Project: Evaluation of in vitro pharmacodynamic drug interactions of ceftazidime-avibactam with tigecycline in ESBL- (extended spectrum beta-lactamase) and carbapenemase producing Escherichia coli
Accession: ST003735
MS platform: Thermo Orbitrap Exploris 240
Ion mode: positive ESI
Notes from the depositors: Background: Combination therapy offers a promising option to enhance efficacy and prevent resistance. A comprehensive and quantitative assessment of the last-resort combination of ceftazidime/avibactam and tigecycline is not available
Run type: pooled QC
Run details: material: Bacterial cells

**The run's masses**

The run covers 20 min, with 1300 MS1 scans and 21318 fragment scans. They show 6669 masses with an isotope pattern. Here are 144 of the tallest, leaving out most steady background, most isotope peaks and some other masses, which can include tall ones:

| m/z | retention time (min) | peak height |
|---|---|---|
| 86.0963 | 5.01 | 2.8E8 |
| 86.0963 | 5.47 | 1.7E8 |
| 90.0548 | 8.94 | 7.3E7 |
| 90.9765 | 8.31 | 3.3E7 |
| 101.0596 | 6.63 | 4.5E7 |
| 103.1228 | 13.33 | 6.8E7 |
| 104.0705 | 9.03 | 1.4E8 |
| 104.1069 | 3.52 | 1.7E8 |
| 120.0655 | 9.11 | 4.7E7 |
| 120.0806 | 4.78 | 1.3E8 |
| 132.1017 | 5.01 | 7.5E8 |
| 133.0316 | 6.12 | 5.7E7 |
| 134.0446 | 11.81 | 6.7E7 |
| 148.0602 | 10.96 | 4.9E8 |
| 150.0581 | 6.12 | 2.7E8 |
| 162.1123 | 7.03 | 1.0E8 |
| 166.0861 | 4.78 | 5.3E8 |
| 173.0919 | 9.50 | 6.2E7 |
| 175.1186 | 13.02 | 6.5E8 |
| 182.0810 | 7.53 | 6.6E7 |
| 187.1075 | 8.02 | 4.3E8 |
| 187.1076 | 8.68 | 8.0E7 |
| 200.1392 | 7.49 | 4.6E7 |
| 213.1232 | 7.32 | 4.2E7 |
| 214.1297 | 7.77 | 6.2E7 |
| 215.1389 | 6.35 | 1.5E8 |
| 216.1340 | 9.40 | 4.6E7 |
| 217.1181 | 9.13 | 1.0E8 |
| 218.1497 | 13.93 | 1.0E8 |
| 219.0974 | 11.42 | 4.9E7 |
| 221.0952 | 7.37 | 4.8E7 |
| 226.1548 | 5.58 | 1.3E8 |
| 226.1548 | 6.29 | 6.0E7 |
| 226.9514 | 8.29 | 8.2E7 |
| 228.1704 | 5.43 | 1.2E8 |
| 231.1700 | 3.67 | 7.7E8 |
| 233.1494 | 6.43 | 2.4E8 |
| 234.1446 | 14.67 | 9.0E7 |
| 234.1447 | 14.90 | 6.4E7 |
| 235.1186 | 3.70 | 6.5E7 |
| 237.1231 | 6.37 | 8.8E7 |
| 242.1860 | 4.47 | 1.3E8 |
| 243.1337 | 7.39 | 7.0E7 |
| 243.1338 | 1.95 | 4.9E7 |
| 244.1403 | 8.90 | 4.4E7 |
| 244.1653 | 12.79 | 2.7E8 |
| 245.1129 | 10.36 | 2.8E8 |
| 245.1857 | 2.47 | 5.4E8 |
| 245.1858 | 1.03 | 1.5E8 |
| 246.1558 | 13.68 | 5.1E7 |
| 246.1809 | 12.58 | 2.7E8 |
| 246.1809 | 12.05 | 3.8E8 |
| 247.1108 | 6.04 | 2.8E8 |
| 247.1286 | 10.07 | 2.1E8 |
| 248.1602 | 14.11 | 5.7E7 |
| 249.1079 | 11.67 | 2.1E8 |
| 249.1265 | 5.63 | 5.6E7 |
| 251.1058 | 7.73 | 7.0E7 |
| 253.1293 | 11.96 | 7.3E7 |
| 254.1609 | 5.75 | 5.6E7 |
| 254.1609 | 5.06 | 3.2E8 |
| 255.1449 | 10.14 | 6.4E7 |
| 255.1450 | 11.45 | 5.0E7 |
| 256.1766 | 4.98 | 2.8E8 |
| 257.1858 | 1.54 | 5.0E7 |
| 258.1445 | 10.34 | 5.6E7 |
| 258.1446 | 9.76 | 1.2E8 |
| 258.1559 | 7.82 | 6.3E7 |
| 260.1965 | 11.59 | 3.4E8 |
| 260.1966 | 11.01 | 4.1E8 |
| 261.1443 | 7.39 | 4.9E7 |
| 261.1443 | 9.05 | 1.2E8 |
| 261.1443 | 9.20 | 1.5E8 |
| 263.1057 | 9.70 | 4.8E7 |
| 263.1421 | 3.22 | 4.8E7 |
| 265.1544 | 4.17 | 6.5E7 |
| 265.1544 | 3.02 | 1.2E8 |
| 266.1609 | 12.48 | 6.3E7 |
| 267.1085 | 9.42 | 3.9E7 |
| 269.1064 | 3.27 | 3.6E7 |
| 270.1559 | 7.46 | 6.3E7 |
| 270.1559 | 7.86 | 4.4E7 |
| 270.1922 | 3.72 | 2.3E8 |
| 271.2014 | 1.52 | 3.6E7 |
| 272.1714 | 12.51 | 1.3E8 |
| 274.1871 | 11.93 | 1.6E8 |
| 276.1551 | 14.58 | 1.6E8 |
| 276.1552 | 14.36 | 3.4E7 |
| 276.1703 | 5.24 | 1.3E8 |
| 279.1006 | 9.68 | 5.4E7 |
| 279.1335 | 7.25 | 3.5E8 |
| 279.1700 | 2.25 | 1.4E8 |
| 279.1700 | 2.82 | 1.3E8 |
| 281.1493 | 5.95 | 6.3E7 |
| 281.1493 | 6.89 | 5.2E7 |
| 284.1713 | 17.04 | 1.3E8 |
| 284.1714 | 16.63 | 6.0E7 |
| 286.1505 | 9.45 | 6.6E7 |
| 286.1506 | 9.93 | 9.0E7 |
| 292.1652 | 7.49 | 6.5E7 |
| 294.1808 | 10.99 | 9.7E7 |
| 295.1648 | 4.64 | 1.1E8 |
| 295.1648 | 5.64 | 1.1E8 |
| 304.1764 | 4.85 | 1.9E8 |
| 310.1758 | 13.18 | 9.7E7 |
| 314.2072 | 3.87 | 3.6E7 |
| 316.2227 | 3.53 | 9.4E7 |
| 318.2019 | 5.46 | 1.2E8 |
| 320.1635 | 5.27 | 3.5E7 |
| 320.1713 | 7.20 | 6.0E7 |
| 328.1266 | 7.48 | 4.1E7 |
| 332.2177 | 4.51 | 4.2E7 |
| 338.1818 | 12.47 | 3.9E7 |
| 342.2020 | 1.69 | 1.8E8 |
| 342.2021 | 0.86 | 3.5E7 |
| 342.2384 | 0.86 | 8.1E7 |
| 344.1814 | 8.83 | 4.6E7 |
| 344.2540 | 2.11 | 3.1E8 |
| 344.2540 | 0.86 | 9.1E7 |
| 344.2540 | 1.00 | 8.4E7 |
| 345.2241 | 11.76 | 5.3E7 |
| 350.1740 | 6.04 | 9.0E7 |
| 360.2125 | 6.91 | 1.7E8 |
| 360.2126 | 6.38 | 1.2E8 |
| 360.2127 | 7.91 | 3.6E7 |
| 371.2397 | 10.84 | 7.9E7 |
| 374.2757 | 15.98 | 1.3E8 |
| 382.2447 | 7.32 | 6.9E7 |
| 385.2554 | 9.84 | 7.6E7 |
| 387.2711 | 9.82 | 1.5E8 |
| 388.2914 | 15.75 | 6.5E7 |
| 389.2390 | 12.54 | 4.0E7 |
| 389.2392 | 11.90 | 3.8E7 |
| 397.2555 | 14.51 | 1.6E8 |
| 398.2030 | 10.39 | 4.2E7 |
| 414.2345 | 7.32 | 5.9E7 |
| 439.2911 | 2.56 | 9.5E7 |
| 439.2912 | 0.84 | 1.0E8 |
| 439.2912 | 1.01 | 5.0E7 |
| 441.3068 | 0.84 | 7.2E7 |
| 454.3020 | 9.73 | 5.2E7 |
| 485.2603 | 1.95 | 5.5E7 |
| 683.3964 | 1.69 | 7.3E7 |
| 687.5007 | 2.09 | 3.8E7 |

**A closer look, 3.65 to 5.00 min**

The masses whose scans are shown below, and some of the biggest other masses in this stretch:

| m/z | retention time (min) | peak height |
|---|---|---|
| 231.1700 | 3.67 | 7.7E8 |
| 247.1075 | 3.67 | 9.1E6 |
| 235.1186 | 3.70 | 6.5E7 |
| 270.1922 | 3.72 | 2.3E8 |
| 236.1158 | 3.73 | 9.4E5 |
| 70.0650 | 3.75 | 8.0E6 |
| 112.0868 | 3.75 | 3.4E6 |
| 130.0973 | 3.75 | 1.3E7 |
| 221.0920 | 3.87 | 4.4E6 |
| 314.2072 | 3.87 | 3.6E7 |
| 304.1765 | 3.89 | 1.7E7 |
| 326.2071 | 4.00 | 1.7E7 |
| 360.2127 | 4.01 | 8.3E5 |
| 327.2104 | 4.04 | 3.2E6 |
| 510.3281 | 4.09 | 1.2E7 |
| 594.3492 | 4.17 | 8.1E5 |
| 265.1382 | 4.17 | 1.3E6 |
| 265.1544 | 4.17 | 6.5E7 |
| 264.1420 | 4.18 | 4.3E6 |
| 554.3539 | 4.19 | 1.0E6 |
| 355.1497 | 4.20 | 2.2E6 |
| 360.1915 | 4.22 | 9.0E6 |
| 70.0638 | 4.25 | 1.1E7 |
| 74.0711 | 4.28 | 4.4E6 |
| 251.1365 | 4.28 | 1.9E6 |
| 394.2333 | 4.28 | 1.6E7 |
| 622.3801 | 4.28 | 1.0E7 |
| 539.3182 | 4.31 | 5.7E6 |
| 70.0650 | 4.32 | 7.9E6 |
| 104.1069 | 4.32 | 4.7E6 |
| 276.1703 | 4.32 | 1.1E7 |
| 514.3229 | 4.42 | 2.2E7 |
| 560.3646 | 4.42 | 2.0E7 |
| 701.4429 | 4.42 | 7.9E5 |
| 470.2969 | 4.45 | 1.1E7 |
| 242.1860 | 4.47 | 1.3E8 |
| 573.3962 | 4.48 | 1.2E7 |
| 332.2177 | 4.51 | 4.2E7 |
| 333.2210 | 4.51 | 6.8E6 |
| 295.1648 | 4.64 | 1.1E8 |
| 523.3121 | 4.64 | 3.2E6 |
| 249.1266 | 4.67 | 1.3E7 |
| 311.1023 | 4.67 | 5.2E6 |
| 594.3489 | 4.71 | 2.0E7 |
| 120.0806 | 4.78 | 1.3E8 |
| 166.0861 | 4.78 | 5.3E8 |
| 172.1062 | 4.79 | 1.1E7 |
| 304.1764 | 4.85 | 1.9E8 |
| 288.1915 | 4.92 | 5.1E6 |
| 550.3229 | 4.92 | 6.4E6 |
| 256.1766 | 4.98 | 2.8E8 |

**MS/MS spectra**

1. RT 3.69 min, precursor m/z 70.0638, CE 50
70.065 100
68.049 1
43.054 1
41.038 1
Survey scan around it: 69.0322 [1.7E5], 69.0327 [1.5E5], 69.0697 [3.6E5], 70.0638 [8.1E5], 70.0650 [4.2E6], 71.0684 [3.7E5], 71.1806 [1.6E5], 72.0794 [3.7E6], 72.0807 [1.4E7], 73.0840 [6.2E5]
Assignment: Best ion formula, uncertain: C4H8N+.
Peaks: m/z 41.038 C3H5+ loss of CH3N | m/z 43.054 C3H7+ loss of HCN | m/z 70.065 C4H8N+ (precursor)

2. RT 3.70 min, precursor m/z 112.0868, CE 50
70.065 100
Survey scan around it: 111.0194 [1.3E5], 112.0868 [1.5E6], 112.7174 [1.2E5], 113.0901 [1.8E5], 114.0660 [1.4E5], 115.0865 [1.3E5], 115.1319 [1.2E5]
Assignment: Composition C5H10N3+; not identified further. May be an in-source fragment.
Peaks: m/z 70.065 C4H8N+ loss of CH2N2

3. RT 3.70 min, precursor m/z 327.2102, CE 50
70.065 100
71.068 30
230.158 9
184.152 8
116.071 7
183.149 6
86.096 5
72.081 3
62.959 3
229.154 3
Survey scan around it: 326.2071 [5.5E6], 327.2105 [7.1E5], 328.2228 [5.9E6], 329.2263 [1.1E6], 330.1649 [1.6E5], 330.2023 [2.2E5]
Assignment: Likely formula C16H27N3O4 ([M+H]+, ion C16H28N3O4+). What was isolated is the M+1 isotope of that ion.

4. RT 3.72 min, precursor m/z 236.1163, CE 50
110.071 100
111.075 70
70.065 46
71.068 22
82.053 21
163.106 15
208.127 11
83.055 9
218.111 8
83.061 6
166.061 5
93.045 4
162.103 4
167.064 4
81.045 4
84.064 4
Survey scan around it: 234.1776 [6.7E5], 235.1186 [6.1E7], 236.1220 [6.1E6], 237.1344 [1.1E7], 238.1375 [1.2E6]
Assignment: Small ions: 110.071 C5H8N3+, 70.065 C4H8N+. No confident formula. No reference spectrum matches. The spectrum may be mixed.

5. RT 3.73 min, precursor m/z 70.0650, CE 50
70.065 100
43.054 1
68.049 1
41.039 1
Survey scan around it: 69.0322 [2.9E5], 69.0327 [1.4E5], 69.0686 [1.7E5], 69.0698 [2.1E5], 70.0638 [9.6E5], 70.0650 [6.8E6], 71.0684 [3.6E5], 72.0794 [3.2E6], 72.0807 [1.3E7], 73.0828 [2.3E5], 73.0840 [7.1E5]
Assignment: Composition C4H8N+; not identified further.
Peaks: m/z 41.039 C3H5+ loss of CH3N | m/z 43.054 C3H7+ loss of HCN | m/z 70.065 C4H8N+ (precursor)

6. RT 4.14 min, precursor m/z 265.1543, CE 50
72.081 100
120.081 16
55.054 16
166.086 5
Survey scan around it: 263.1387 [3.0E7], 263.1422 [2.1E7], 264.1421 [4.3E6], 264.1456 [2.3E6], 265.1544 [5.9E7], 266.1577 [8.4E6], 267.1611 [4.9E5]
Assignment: [M+H]+ of C14H20N2O3; probably Valylphenylalanine, CC(C)C(N)C(=O)NC(Cc1ccccc1)C(=O)O or a near isomer.
Peaks: m/z 55.054 C4H7+ | m/z 72.081 C4H10N+ | m/z 120.081 C8H10N+ | m/z 166.086 C9H12NO2+ loss of C5H9NO
Ranked candidates for C14H20N2O3 [M+H]+: Valylphenylalanine, CC(C)C(N)C(=O)NC(Cc1ccccc1)C(=O)O (44%) | other (56%)

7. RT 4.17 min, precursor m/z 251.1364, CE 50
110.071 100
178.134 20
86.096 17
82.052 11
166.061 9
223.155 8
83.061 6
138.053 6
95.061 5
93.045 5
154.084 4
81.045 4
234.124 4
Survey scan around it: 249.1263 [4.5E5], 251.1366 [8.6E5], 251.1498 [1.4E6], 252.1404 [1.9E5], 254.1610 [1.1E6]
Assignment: Composition C11H20N2NaO3+; not identified further. Another ion of the same compound would help confirm this. The spectrum may be mixed.

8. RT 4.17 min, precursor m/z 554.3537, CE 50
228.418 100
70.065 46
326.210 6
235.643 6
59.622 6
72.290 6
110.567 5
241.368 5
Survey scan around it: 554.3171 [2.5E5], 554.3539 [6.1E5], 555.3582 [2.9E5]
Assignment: Best ion formula, uncertain: C27H48N5O7+. A better scan would help confirm this. Much of the strong signal is not assigned to this ion.

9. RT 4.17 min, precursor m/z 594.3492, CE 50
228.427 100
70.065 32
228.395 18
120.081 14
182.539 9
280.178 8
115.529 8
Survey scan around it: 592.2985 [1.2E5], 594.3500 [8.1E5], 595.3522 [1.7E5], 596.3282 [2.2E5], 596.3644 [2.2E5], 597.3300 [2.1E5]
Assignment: Best ion formula, uncertain: C29H48N5O8+. Another ion of the same compound would help confirm this. Much of the strong signal is not assigned to this ion.

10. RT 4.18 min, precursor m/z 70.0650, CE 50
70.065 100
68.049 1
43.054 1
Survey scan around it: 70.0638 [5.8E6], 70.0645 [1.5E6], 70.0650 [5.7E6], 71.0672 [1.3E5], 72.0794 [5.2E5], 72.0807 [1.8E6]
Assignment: Composition C4H8N+; not identified further. May be an in-source fragment. The spectrum may be mixed.

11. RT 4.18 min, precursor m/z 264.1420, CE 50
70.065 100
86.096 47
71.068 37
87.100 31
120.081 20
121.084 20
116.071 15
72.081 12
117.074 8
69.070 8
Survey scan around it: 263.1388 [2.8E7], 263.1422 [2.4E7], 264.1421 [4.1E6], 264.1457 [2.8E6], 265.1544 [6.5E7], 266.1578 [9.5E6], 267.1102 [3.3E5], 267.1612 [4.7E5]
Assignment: Best ion formula, uncertain: C14H19N2O3+. What was isolated is the M+1 isotope of that ion.

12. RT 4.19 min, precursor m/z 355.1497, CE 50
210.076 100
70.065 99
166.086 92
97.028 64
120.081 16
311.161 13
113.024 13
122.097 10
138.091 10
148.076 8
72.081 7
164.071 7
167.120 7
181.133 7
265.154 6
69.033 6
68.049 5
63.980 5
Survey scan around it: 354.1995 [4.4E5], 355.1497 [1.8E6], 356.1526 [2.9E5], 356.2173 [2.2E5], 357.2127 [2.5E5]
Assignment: Likely formula C16H22N2O7 ([M+H]+, ion C16H23N2O7+).
Peaks: m/z 68.049 C4H6N+ | m/z 69.033 C4H5O+ | m/z 70.065 C4H8N+ | m/z 72.081 C4H10N+ | m/z 97.028 C5H5O2+ | m/z 113.024 C5H5O3+ | m/z 120.081 C8H10N+ | m/z 122.097 C8H12N+ | m/z 138.091 C8H12NO+ | m/z 148.076 C9H10NO+ | m/z 164.071 C9H10NO2+ | m/z 166.086 C9H12NO2+ | m/z 181.133 C10H17N2O+ | m/z 210.076 C10H12NO4+ | m/z 265.154 C14H21N2O3+ loss of C2H2O4

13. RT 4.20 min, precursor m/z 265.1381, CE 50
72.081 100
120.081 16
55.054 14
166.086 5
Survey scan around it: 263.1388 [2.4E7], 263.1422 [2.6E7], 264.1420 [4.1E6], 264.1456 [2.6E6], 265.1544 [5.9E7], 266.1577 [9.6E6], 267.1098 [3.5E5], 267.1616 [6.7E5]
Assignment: Small ions: 120.081 C8H10N+, 72.081 C4H10N+, 55.054 C4H7+. No confident formula. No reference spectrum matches. The spectrum may be mixed.

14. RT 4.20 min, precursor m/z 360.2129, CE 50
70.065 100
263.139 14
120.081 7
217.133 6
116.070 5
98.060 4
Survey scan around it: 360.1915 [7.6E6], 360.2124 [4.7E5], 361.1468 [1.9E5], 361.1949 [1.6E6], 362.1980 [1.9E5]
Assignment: Best ion formula, uncertain: C16H30N3O6+. This spectrum alone may not be enough to confirm it. The spectrum may be mixed.
Peaks: m/z 70.065 C4H8N+ | m/z 116.070 C5H10NO2+ | m/z 120.081 C8H10N+ | m/z 217.133 C13H17N2O+ | m/z 263.139 C14H19N2O3+
Ranked candidates for C16H29N3O6 [M+H]+: Ile-Val-Glu, CCC(C)C(N)C(=O)NC(C(=O)NC(CCC(=O)O)C(=O)O)C(C)C (5%) | Leu-Val-Glu, CC(C)CC(N)C(=O)NC(C(=O)NC(CCC(=O)O)C(=O)O)C(C)C (4%) | Val-Ile-Glu, CCC(C)C(NC(=O)C(N)C(C)C)C(=O)NC(CCC(=O)O)C(=O)O (3%) | other (88%)

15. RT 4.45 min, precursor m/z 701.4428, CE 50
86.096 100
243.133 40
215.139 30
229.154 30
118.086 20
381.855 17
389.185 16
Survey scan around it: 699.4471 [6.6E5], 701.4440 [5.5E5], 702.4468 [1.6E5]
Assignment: Small ions: 118.086 C5H12NO2+, 86.096 C5H12N+. No confident formula. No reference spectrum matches.

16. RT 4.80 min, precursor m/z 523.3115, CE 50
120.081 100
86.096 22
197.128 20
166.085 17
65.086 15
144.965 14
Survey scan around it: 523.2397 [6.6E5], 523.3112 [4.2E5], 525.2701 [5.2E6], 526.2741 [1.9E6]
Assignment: Small ions: 120.081 C8H10N+, 86.096 C5H12N+. No confident formula. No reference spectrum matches. The spectrum may be mixed.

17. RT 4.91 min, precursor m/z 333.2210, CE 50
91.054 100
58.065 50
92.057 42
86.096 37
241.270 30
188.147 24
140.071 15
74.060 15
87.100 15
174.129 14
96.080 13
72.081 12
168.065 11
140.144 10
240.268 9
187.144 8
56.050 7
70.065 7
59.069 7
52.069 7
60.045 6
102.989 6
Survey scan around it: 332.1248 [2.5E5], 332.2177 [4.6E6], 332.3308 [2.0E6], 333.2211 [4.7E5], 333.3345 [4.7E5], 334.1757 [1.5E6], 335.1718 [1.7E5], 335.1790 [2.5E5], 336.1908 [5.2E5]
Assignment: Likely formula C15H29N3O5 ([M+H]+, ion C15H30N3O5+). What was isolated is the M+1 isotope of that ion.

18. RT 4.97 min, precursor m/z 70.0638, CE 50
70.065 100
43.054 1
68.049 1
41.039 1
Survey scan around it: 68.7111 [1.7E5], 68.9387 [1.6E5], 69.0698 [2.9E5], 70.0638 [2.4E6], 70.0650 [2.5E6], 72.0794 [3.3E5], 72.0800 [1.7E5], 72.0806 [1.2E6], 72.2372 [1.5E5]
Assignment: Best ion formula, uncertain: C4H8N+. The spectrum may be mixed.
Peaks: m/z 41.039 C3H5+ loss of CH3N | m/z 43.054 C3H7+ loss of HCN | m/z 70.065 C4H8N+ (precursor)

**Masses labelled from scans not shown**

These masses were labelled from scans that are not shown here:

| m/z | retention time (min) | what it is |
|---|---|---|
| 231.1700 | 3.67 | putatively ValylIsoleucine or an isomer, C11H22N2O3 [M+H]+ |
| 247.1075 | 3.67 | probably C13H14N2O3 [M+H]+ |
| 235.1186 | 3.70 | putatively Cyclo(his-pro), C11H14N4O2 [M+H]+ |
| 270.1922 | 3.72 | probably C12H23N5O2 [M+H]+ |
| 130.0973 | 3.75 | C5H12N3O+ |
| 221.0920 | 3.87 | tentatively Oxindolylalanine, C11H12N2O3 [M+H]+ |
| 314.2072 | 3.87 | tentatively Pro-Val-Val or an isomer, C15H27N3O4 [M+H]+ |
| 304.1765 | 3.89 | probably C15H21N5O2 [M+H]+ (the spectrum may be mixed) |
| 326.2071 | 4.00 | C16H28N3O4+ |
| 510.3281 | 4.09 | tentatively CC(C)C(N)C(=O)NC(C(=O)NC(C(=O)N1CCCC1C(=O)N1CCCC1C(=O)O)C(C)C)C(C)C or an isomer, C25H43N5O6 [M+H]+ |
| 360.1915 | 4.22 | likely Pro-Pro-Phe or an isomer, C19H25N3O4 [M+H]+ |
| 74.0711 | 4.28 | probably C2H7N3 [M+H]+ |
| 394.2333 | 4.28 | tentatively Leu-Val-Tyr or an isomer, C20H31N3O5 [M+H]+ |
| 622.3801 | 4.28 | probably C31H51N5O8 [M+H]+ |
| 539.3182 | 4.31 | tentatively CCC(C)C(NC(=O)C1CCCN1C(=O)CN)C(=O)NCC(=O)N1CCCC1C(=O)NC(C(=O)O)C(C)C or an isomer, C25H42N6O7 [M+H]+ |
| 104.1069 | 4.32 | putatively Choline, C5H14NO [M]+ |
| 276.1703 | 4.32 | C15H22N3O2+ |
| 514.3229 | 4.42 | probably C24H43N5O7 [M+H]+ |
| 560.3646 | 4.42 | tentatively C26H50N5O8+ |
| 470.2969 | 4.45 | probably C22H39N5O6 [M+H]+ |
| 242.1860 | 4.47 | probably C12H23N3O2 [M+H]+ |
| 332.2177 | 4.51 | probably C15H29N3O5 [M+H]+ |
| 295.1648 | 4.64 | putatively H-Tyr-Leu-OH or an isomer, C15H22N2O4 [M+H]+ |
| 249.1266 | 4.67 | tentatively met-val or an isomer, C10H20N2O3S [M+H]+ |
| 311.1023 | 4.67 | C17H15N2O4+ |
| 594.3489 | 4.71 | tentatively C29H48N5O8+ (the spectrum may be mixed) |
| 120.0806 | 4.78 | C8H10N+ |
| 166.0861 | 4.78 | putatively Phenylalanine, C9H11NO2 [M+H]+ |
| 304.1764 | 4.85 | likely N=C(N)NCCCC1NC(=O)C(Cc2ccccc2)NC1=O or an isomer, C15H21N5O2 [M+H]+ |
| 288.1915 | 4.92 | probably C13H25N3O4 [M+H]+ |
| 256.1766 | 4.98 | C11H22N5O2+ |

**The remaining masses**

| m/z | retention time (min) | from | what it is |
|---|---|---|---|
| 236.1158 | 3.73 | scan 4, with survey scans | probably an isotope peak of 235.1186 |
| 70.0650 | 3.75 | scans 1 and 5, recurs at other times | tentatively C4H8N+ (perhaps background, or a peak's tail) |
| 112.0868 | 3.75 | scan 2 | C5H10N3+ |
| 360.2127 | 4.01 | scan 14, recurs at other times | tentatively C16H30N3O6+ (the spectrum may be mixed) (perhaps background, or a peak's tail) |
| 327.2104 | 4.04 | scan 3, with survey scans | probably an isotope peak of 326.2071 |
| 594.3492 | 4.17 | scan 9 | tentatively C29H48N5O8+ (the spectrum may be mixed) |
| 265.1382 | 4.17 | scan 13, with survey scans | probably an isotope peak of 263.1422 |
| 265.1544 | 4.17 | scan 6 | likely Valylphenylalanine or an isomer, C14H20N2O3 [M+H]+ |
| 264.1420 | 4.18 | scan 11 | perhaps an isotope peak of C14H19N2O3+ |
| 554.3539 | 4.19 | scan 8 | tentatively C27H48N5O7+ (the spectrum may be mixed) |
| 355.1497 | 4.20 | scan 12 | probably C16H22N2O7 [M+H]+ |
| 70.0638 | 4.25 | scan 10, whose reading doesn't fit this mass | unlabelled |
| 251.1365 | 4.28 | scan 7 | probably C11H20N2NaO3+ (the spectrum may be mixed) |
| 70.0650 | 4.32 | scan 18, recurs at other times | tentatively C4H8N+ (the spectrum may be mixed) (perhaps background, or a peak's tail) |
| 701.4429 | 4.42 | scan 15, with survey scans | probably an isotope peak of 698.4435 |
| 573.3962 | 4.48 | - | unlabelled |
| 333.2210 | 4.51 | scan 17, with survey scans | probably an isotope peak of 332.2177 |
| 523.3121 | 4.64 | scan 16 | unlabelled |
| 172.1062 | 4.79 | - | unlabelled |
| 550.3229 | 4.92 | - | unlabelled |